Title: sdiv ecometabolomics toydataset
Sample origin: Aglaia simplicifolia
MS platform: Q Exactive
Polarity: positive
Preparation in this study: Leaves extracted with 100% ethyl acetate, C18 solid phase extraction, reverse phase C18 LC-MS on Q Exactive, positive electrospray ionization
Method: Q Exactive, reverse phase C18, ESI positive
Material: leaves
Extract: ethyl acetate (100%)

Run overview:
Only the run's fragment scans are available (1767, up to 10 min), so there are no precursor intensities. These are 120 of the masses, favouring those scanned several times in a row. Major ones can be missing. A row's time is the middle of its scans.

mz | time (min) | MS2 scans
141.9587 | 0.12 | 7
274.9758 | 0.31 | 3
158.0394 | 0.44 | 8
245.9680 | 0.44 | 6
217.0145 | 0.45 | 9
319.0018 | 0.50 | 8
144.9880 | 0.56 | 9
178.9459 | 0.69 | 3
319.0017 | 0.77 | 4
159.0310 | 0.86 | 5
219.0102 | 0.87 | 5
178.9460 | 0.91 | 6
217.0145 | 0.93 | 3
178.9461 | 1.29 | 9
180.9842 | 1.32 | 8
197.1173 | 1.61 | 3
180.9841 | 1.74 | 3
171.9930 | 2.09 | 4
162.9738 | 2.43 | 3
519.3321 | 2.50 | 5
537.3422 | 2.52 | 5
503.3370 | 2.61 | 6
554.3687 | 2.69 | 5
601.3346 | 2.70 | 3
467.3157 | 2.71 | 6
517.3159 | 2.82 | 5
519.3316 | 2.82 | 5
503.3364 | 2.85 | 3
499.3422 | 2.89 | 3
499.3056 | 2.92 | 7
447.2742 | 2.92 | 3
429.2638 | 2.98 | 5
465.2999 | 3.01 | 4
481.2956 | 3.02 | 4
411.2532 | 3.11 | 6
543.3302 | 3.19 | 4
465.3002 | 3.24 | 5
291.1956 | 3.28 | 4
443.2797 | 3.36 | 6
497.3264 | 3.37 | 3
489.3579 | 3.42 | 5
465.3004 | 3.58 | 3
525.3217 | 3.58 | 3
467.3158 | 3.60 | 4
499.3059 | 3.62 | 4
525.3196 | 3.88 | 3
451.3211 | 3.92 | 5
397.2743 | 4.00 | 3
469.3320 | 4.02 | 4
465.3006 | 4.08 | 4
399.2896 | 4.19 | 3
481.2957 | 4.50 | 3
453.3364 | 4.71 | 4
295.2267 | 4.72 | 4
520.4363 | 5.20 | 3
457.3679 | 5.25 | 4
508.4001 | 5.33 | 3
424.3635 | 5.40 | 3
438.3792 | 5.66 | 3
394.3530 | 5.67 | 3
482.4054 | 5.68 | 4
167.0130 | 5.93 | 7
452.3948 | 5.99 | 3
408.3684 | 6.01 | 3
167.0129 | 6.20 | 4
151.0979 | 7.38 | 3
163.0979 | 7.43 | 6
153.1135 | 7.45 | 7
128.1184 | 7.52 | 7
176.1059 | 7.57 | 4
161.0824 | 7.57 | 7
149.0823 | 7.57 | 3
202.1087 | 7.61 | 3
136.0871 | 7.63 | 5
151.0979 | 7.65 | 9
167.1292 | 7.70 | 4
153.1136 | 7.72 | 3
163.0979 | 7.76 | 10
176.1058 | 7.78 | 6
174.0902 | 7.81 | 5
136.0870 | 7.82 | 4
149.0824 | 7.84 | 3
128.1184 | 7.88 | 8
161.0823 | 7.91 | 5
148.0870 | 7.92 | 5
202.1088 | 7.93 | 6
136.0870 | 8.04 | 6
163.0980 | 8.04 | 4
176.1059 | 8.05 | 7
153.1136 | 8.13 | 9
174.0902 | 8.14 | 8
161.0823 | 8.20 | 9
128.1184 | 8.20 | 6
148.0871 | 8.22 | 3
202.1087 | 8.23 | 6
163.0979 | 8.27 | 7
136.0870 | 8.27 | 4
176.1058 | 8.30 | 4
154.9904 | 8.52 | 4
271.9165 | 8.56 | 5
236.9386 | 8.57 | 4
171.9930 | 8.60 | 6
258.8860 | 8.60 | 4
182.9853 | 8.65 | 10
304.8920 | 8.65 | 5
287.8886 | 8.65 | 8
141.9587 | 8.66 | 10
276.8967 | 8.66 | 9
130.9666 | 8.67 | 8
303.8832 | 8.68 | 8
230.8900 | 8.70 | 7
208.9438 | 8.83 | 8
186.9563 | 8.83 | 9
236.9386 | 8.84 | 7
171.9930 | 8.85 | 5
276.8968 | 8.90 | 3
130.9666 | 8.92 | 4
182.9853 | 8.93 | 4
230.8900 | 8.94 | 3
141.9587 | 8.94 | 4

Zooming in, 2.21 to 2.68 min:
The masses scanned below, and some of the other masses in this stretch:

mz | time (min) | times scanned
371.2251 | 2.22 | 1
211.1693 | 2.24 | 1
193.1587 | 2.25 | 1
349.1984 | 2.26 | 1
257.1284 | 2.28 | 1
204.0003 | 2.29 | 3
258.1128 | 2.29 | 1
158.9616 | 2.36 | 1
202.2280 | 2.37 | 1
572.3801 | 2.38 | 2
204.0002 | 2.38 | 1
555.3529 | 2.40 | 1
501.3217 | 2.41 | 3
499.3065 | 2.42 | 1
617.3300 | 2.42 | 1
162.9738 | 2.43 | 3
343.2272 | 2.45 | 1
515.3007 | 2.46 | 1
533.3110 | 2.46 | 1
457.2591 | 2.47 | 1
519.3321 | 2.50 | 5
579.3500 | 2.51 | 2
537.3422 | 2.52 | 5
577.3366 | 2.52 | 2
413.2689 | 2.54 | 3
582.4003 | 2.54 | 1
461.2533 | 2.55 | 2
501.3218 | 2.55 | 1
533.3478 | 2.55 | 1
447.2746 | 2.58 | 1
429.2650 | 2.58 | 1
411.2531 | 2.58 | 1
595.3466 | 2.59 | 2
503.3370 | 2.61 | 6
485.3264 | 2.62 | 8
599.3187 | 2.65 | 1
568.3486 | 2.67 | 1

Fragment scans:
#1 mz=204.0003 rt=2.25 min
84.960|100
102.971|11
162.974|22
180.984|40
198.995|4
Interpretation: Likely inorganic or metal-containing ion.

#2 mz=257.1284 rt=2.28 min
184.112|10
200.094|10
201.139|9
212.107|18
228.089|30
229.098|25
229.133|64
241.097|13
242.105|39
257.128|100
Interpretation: Ion formula C15H17N2O2+; adduct and structure open.
Fragment ions:
  257.128: C15H17N2O2+ precursor
  242.105: C14H14N2O2+•
  241.097: C14H13N2O2+
  229.133: C14H17N2O+
  229.098: C13H13N2O2+
  212.107: C14H14NO+
  201.139: C13H17N2+
  200.094: C12H12N2O+•
  184.112: C13H14N+

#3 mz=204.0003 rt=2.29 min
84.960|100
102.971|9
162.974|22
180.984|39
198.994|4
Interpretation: Likely inorganic or metal-containing ion.

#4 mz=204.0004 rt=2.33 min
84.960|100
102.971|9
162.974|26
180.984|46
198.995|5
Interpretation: Likely inorganic or metal-containing ion.

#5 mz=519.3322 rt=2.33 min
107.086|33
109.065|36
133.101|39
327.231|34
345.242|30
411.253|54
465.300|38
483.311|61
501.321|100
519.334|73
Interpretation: Ion formula C30H47O7+; adduct and structure open.
Fragment ions:
  519.334: C30H47O7+ precursor
  501.321: C30H45O6+
  483.311: C30H43O5+
  465.300: C30H41O4+
  109.065: C7H9O+
  107.086: C8H11+

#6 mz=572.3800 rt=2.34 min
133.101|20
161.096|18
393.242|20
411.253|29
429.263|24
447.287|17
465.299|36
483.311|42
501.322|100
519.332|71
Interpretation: Ion C30H54NO9+, likely [M+NH4]+ of C30H50O9; structure open.
Fragment ions:
  519.332: C30H47O7+
  501.322: C30H45O6+
  483.311: C30H43O5+
  161.096: C11H13O+

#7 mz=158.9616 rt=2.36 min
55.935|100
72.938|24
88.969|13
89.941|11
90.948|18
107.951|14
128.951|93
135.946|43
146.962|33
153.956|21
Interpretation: Likely salt cluster ion.

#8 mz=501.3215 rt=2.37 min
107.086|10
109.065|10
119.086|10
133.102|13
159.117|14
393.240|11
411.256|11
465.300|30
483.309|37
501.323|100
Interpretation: Ion formula C30H45O6+; adduct and structure open.
Fragment ions:
  501.323: C30H45O6+ precursor
  465.300: C30H41O4+
  411.256: C26H35O4+
  159.117: C12H15+
  119.086: C9H11+
  109.065: C7H9O+
  107.086: C8H11+
Candidates for C30H44O6 [M+H]+, with the chance of each:
  Globostellatic acid L, M, CC(C=CC(O)C(C)(C)O)=CC=CC(C)=C1C(=O)CC2C1(C)CCC1C2(C)CCC(O)C1(C)C(=O)O (0.13)
  Toonaciliatavarin A, CC(C)(O)C1OCC(C2CC=C3C2(C)CC(O)C2C3(C)C(=O)CC3C(C)(C)C(=O)C=CC32C)CC1O (0.03)
  not listed (0.84)

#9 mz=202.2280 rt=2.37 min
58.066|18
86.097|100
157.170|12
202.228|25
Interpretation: Ion formula C11H28N3+; adduct and structure open.
Fragment ions:
  202.228: C11H28N3+ precursor
  157.170: C9H21N2+
  86.097: C5H12N+
  58.066: C3H8N+
Candidates for C11H27N3 [M+H]+, with the chance of each:
  2,6,10-Trimethyl-2,6,10-triazaundecane, CN(C)CCCN(C)CCCN(C)C (0.51)
  not listed (0.49)

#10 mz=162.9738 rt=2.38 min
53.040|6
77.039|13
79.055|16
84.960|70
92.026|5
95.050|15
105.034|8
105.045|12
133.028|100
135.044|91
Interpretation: Likely calcium adduct ion: CaC3H7O3S+.

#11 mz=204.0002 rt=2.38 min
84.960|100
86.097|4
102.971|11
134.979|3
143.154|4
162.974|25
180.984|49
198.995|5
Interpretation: Likely inorganic or metal-containing ion.

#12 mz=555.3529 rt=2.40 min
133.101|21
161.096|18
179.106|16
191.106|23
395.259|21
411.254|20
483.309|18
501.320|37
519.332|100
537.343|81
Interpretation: Appears at about the same time as scan 6, and the two masses fit one molecule, C30H50O9, as [M+NH4]+ there and [M+H]+ here. So this ion is probably C30H51O9+.
Fragment ions:
  537.343: C30H49O8+
  519.332: C30H47O7+
  501.320: C30H45O6+
  191.106: C12H15O2+
  179.106: C11H15O2+
  161.096: C11H13O+

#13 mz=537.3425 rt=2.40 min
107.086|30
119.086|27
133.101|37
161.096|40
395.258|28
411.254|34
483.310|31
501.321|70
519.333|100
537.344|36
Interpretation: Ion C30H49O8+, likely [M+H]+ of C30H48O8; structure open.
Fragment ions:
  537.344: C30H49O8+ precursor
  519.333: C30H47O7+
  501.321: C30H45O6+
  483.310: C30H43O5+
  161.096: C11H13O+
  119.086: C9H11+
  107.086: C8H11+

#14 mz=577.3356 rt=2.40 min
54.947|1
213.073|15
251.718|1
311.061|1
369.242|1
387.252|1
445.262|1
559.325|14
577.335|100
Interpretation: Ion formula probably C30H50NaO9+.
Fragment ions:
  577.335: C30H50NaO9+ precursor
  559.325: C30H48NaO8+
  387.252: C22H36NaO4+
  369.242: C22H34NaO3+
  213.073: C8H14NaO5+

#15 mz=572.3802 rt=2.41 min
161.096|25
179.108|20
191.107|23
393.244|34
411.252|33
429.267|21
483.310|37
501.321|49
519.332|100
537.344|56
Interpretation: Ion C30H54NO9+, likely [M+NH4]+ of C30H50O9; structure open.
Fragment ions:
  537.344: C30H49O8+
  519.332: C30H47O7+
  501.321: C30H45O6+
  483.310: C30H43O5+
  191.107: C12H15O2+
  179.108: C11H15O2+
  161.096: C11H13O+

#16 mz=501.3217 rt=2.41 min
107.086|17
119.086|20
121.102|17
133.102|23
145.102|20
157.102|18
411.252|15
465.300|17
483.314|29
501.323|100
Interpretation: Ion formula C30H45O6+; adduct and structure open.
Fragment ions:
  501.323: C30H45O6+ precursor
  483.314: C30H43O5+
  465.300: C30H41O4+
  157.102: C12H13+
  145.102: C11H13+
  121.102: C9H13+
  119.086: C9H11+
  107.086: C8H11+

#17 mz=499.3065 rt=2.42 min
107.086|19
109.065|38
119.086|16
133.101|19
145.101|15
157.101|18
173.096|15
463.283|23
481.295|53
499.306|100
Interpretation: Ion formula C30H43O6+; adduct and structure open.
Fragment ions:
  499.306: C30H43O6+ precursor
  481.295: C30H41O5+
  173.096: C12H13O+
  157.101: C12H13+
  145.101: C11H13+
  119.086: C9H11+
  109.065: C7H9O+
  107.086: C8H11+

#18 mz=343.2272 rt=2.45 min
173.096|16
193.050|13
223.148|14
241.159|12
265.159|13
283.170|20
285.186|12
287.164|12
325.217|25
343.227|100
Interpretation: Ion formula C22H31O3+; adduct and structure open.
Fragment ions:
  343.227: C22H31O3+ precursor
  325.217: C22H29O2+
  287.164: C18H23O3+
  285.186: C19H25O2+
  283.170: C19H23O2+
  265.159: C19H21O+
  241.159: C17H21O+
  223.148: C17H19+
  173.096: C12H13O+

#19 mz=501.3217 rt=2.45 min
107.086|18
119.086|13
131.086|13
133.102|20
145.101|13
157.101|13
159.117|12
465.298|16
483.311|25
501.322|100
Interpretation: Ion formula C30H45O6+; adduct and structure open.
Fragment ions:
  501.322: C30H45O6+ precursor
  483.311: C30H43O5+
  159.117: C12H15+
  157.101: C12H13+
  145.101: C11H13+
  131.086: C10H11+
  119.086: C9H11+
  107.086: C8H11+

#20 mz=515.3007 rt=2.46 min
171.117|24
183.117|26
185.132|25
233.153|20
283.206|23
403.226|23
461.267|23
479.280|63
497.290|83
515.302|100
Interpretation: Ion formula C30H43O7+; adduct and structure open.
Fragment ions:
  515.302: C30H43O7+ precursor
  497.290: C30H41O6+
  479.280: C30H39O5+
  283.206: C20H27O+
  185.132: C14H17+
  183.117: C14H15+
  171.117: C13H15+

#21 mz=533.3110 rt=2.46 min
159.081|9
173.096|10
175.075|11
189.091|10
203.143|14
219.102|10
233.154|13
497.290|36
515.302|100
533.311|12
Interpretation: Ion formula C30H45O8+; adduct and structure open.
Fragment ions:
  533.311: C30H45O8+ precursor
  515.302: C30H43O7+
  497.290: C30H41O6+
  233.154: C15H21O2+
  219.102: C13H15O3+
  203.143: C14H19O+
  189.091: C12H13O2+
  175.075: C11H11O2+
  173.096: C12H13O+
  159.081: C11H11O+

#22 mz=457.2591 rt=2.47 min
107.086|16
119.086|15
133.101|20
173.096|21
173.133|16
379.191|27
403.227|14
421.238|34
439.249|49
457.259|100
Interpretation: Ion formula C27H37O6+; adduct and structure open.
Fragment ions:
  457.259: C27H37O6+ precursor
  439.249: C27H35O5+
  421.238: C27H33O4+
  403.227: C27H31O3+
  379.191: C24H27O4+
  173.133: C13H17+
  173.096: C12H13O+
  119.086: C9H11+
  107.086: C8H11+

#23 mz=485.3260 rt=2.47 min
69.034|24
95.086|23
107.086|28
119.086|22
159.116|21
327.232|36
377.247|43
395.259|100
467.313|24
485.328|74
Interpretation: Ion formula C30H45O5+; adduct and structure open.
Fragment ions:
  485.328: C30H45O5+ precursor
  395.259: C26H35O3+
  327.232: C22H31O2+
  159.116: C12H15+
  119.086: C9H11+
  107.086: C8H11+
  95.086: C7H11+
  69.034: C4H5O+

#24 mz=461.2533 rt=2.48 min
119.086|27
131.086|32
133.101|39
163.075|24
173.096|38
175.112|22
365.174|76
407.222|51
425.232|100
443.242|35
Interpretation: Ion formula C26H37O7+; adduct and structure open.
Fragment ions:
  425.232: C26H33O5+
  407.222: C26H31O4+
  175.112: C12H15O+
  173.096: C12H13O+
  163.075: C10H11O2+
  131.086: C10H11+
  119.086: C9H11+

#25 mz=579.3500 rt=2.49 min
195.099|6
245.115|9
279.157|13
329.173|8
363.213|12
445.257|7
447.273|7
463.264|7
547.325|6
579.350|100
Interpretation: Mass differences fit CH4O to 547.325. No formula scored well. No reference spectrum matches.

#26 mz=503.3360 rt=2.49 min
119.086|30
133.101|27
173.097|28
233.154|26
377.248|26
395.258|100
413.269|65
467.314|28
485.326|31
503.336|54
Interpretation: Ion formula C30H47O6+; adduct and structure open.
Fragment ions:
  503.336: C30H47O6+ precursor
  485.326: C30H45O5+
  413.269: C26H37O4+
  233.154: C15H21O2+
  173.097: C12H13O+
  119.086: C9H11+

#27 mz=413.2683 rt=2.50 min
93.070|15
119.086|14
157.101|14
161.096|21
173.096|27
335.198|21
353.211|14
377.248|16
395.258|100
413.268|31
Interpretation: Ion formula C26H37O4+; adduct and structure open.
Fragment ions:
  413.268: C26H37O4+ precursor
  395.258: C26H35O3+
  377.248: C26H33O2+
  353.211: C23H29O3+
  173.096: C12H13O+
  161.096: C11H13O+
  157.101: C12H13+
  119.086: C9H11+
  93.070: C7H9+

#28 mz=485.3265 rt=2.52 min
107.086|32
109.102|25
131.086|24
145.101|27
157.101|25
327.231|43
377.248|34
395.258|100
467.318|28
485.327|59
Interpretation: Ion formula C30H45O5+; adduct and structure open.
Fragment ions:
  485.327: C30H45O5+ precursor
  467.318: C30H43O4+
  395.258: C26H35O3+
  157.101: C12H13+
  145.101: C11H13+
  131.086: C10H11+
  109.102: C8H13+
  107.086: C8H11+

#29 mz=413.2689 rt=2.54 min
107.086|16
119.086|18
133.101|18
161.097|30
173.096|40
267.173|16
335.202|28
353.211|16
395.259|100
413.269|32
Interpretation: Ion formula C26H37O4+; adduct and structure open.
Fragment ions:
  413.269: C26H37O4+ precursor
  395.259: C26H35O3+
  353.211: C23H29O3+
  335.202: C23H27O2+
  173.096: C12H13O+
  161.097: C11H13O+
  119.086: C9H11+
  107.086: C8H11+

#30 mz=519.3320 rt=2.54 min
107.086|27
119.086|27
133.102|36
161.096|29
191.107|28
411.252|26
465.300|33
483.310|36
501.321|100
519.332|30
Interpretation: Elutes with scan 13, and together they fit one molecule, C30H48O8, as [M+H]+ there and [M+H-H2O]+ here. So this ion is probably C30H47O7+.
Fragment ions:
  519.332: C30H47O7+ precursor
  501.321: C30H45O6+
  465.300: C30H41O4+
  191.107: C12H15O2+
  161.096: C11H13O+
  119.086: C9H11+
  107.086: C8H11+

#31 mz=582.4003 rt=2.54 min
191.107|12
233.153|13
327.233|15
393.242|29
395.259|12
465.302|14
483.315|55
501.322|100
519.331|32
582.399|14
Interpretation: Ion formula probably C32H56NO8+.

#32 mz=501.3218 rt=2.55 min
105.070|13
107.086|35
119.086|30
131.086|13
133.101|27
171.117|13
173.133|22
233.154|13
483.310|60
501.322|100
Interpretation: Ion formula C30H45O6+; adduct and structure open.
Fragment ions:
  501.322: C30H45O6+ precursor
  483.310: C30H43O5+
  233.154: C15H21O2+
  173.133: C13H17+
  171.117: C13H15+
  131.086: C10H11+
  119.086: C9H11+
  107.086: C8H11+
  105.070: C8H9+

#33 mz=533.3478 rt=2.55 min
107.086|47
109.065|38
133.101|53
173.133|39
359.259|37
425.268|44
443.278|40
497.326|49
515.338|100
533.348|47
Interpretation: Ion formula C31H49O7+; adduct and structure open.
Fragment ions:
  533.348: C31H49O7+ precursor
  515.338: C31H47O6+
  497.326: C31H45O5+
  359.259: C23H35O3+
  173.133: C13H17+
  109.065: C7H9O+
  107.086: C8H11+

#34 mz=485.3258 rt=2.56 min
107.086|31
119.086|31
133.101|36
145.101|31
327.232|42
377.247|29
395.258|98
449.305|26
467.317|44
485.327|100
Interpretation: Ion formula C30H45O5+; adduct and structure open.
Fragment ions:
  485.327: C30H45O5+ precursor
  467.317: C30H43O4+
  449.305: C30H41O3+
  395.258: C26H35O3+
  327.232: C22H31O2+
  145.101: C11H13+
  119.086: C9H11+
  107.086: C8H11+

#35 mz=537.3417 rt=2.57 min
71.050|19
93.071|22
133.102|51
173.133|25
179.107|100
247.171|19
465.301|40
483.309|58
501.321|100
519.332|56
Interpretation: Ion C30H49O8+, likely [M+H]+ of C30H48O8; structure open.
Fragment ions:
  519.332: C30H47O7+
  501.321: C30H45O6+
  465.301: C30H41O4+
  247.171: C16H23O2+
  179.107: C11H15O2+
  173.133: C13H17+
  93.071: C7H9+
  71.050: C4H7O+

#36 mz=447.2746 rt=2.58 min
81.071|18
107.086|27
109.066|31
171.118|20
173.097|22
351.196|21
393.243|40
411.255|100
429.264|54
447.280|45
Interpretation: Ion formula C26H39O6+; adduct and structure open.
Fragment ions:
  447.280: C26H39O6+ precursor
  429.264: C26H37O5+
  411.255: C26H35O4+
  393.243: C26H33O3+
  351.196: C23H27O3+
  173.097: C12H13O+
  171.118: C13H15+
  109.066: C7H9O+
  107.086: C8H11+
  81.071: C6H9+

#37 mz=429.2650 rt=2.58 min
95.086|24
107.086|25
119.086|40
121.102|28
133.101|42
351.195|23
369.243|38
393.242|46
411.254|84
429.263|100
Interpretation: Ion formula C26H37O5+; adduct and structure open.
Fragment ions:
  429.263: C26H37O5+ precursor
  411.254: C26H35O4+
  369.243: C24H33O3+
  351.195: C23H27O3+
  121.102: C9H13+
  119.086: C9H11+
  107.086: C8H11+
  95.086: C7H11+

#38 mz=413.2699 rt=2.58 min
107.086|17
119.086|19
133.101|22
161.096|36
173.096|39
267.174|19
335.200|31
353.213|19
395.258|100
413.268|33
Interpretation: Ion formula C26H37O4+; adduct and structure open.
Fragment ions:
  413.268: C26H37O4+ precursor
  395.258: C26H35O3+
  353.213: C23H29O3+
  335.200: C23H27O2+
  267.174: C19H23O+
  173.096: C12H13O+
  161.096: C11H13O+
  119.086: C9H11+
  107.086: C8H11+

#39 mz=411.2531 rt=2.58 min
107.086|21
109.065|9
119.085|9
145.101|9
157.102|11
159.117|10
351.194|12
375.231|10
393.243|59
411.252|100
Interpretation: Ion formula C26H35O4+; adduct and structure open.
Fragment ions:
  411.252: C26H35O4+ precursor
  393.243: C26H33O3+
  159.117: C12H15+
  157.102: C12H13+
  145.101: C11H13+
  119.085: C9H11+
  109.065: C7H9O+
  107.086: C8H11+

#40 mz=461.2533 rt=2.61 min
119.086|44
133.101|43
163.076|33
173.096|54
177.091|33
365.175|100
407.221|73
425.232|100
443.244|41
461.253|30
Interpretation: Ion formula C26H37O7+; adduct and structure open.
Fragment ions:
  461.253: C26H37O7+ precursor
  443.244: C26H35O6+
  425.232: C26H33O5+
  407.221: C26H31O4+
  365.175: C23H25O4+
  177.091: C11H13O2+
  173.096: C12H13O+
  163.076: C10H11O2+
  119.086: C9H11+

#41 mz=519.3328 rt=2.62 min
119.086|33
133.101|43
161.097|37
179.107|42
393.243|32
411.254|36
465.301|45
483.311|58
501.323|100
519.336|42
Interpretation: This mass peaks at the same time as that of scan 13, and the two masses fit one molecule, C30H48O8, as [M+H]+ there and [M+H-H2O]+ here. That would make the ion C30H47O7+.
Fragment ions:
  519.336: C30H47O7+ precursor
  501.323: C30H45O6+
  483.311: C30H43O5+
  465.301: C30H41O4+
  179.107: C11H15O2+
  161.097: C11H13O+
  119.086: C9H11+

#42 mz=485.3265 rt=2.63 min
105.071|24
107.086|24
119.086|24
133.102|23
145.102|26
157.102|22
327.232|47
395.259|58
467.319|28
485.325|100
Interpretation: Ion formula C30H45O5+; adduct and structure open.
Fragment ions:
  485.325: C30H45O5+ precursor
  395.259: C26H35O3+
  327.232: C22H31O2+
  157.102: C12H13+
  145.102: C11H13+
  119.086: C9H11+
  107.086: C8H11+
  105.071: C8H9+

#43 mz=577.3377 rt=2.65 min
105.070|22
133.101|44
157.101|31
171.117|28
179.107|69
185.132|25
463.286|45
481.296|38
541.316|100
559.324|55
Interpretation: Ion C32H49O9+, likely [M+H]+ of C32H48O9; structure open.
Fragment ions:
  541.316: C32H45O7+
  481.296: C30H41O5+
  463.286: C30H39O4+
  185.132: C14H17+
  179.107: C11H15O2+
  171.117: C13H15+
  157.101: C12H13+
  105.070: C8H9+

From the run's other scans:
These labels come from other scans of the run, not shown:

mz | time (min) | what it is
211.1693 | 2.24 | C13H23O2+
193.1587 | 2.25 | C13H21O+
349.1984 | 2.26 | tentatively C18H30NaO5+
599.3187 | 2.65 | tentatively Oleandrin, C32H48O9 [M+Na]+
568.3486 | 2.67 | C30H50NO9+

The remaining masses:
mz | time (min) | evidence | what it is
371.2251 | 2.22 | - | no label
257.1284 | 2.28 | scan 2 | C15H17N2O2+
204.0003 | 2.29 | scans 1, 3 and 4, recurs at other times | probably an inorganic or metal-containing ion (perhaps background, or a peak's tail)
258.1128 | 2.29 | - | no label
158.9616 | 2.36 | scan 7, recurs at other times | probably a salt cluster ion (perhaps background, or a peak's tail)
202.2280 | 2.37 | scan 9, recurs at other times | C11H28N3+ (perhaps background, or a peak's tail)
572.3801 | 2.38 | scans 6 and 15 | probably C30H50O9 [M+NH4]+
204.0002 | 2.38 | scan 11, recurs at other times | probably an inorganic or metal-containing ion (perhaps background, or a peak's tail)
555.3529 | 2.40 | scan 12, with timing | probably [M+H]+ of the molecule that gives 572.3801 (C30H50O9)
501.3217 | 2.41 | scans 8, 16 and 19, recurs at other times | C30H45O6+ (perhaps background, or a peak's tail)
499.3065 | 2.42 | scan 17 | C30H43O6+
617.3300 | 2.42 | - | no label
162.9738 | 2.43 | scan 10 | probably a calcium adduct ion
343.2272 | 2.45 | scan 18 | C22H31O3+
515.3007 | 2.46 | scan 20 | C30H43O7+
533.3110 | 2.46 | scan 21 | C30H45O8+
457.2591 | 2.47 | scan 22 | C27H37O6+
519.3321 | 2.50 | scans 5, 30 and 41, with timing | probably [M+H-H2O]+ of the molecule that gives 537.3422 (C30H48O8)
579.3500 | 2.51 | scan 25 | no label
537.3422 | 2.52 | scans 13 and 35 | probably C30H48O8 [M+H]+
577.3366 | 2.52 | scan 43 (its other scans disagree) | probably C32H48O9 [M+H]+
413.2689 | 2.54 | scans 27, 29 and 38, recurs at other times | C26H37O4+ (perhaps background, or a peak's tail)
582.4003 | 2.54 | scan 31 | tentatively C32H56NO8+
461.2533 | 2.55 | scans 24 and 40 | C26H37O7+
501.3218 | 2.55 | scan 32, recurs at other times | C30H45O6+ (perhaps background, or a peak's tail)
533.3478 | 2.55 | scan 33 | C31H49O7+
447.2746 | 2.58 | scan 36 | C26H39O6+
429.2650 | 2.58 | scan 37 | C26H37O5+
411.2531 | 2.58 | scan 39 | C26H35O4+
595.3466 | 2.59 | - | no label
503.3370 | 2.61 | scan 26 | C30H47O6+
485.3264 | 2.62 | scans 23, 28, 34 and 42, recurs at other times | C30H45O5+ (perhaps background, or a peak's tail)

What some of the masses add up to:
- At 2.38 min, 2 masses probably come from one molecule, C30H50O9: 572.3801 [M+NH4]+ and 555.3529 [M+H]+.
- At 2.52 min, 2 masses probably come from one molecule, C30H48O8: 537.3422 [M+H]+ and 519.3321 [M+H-H2O]+.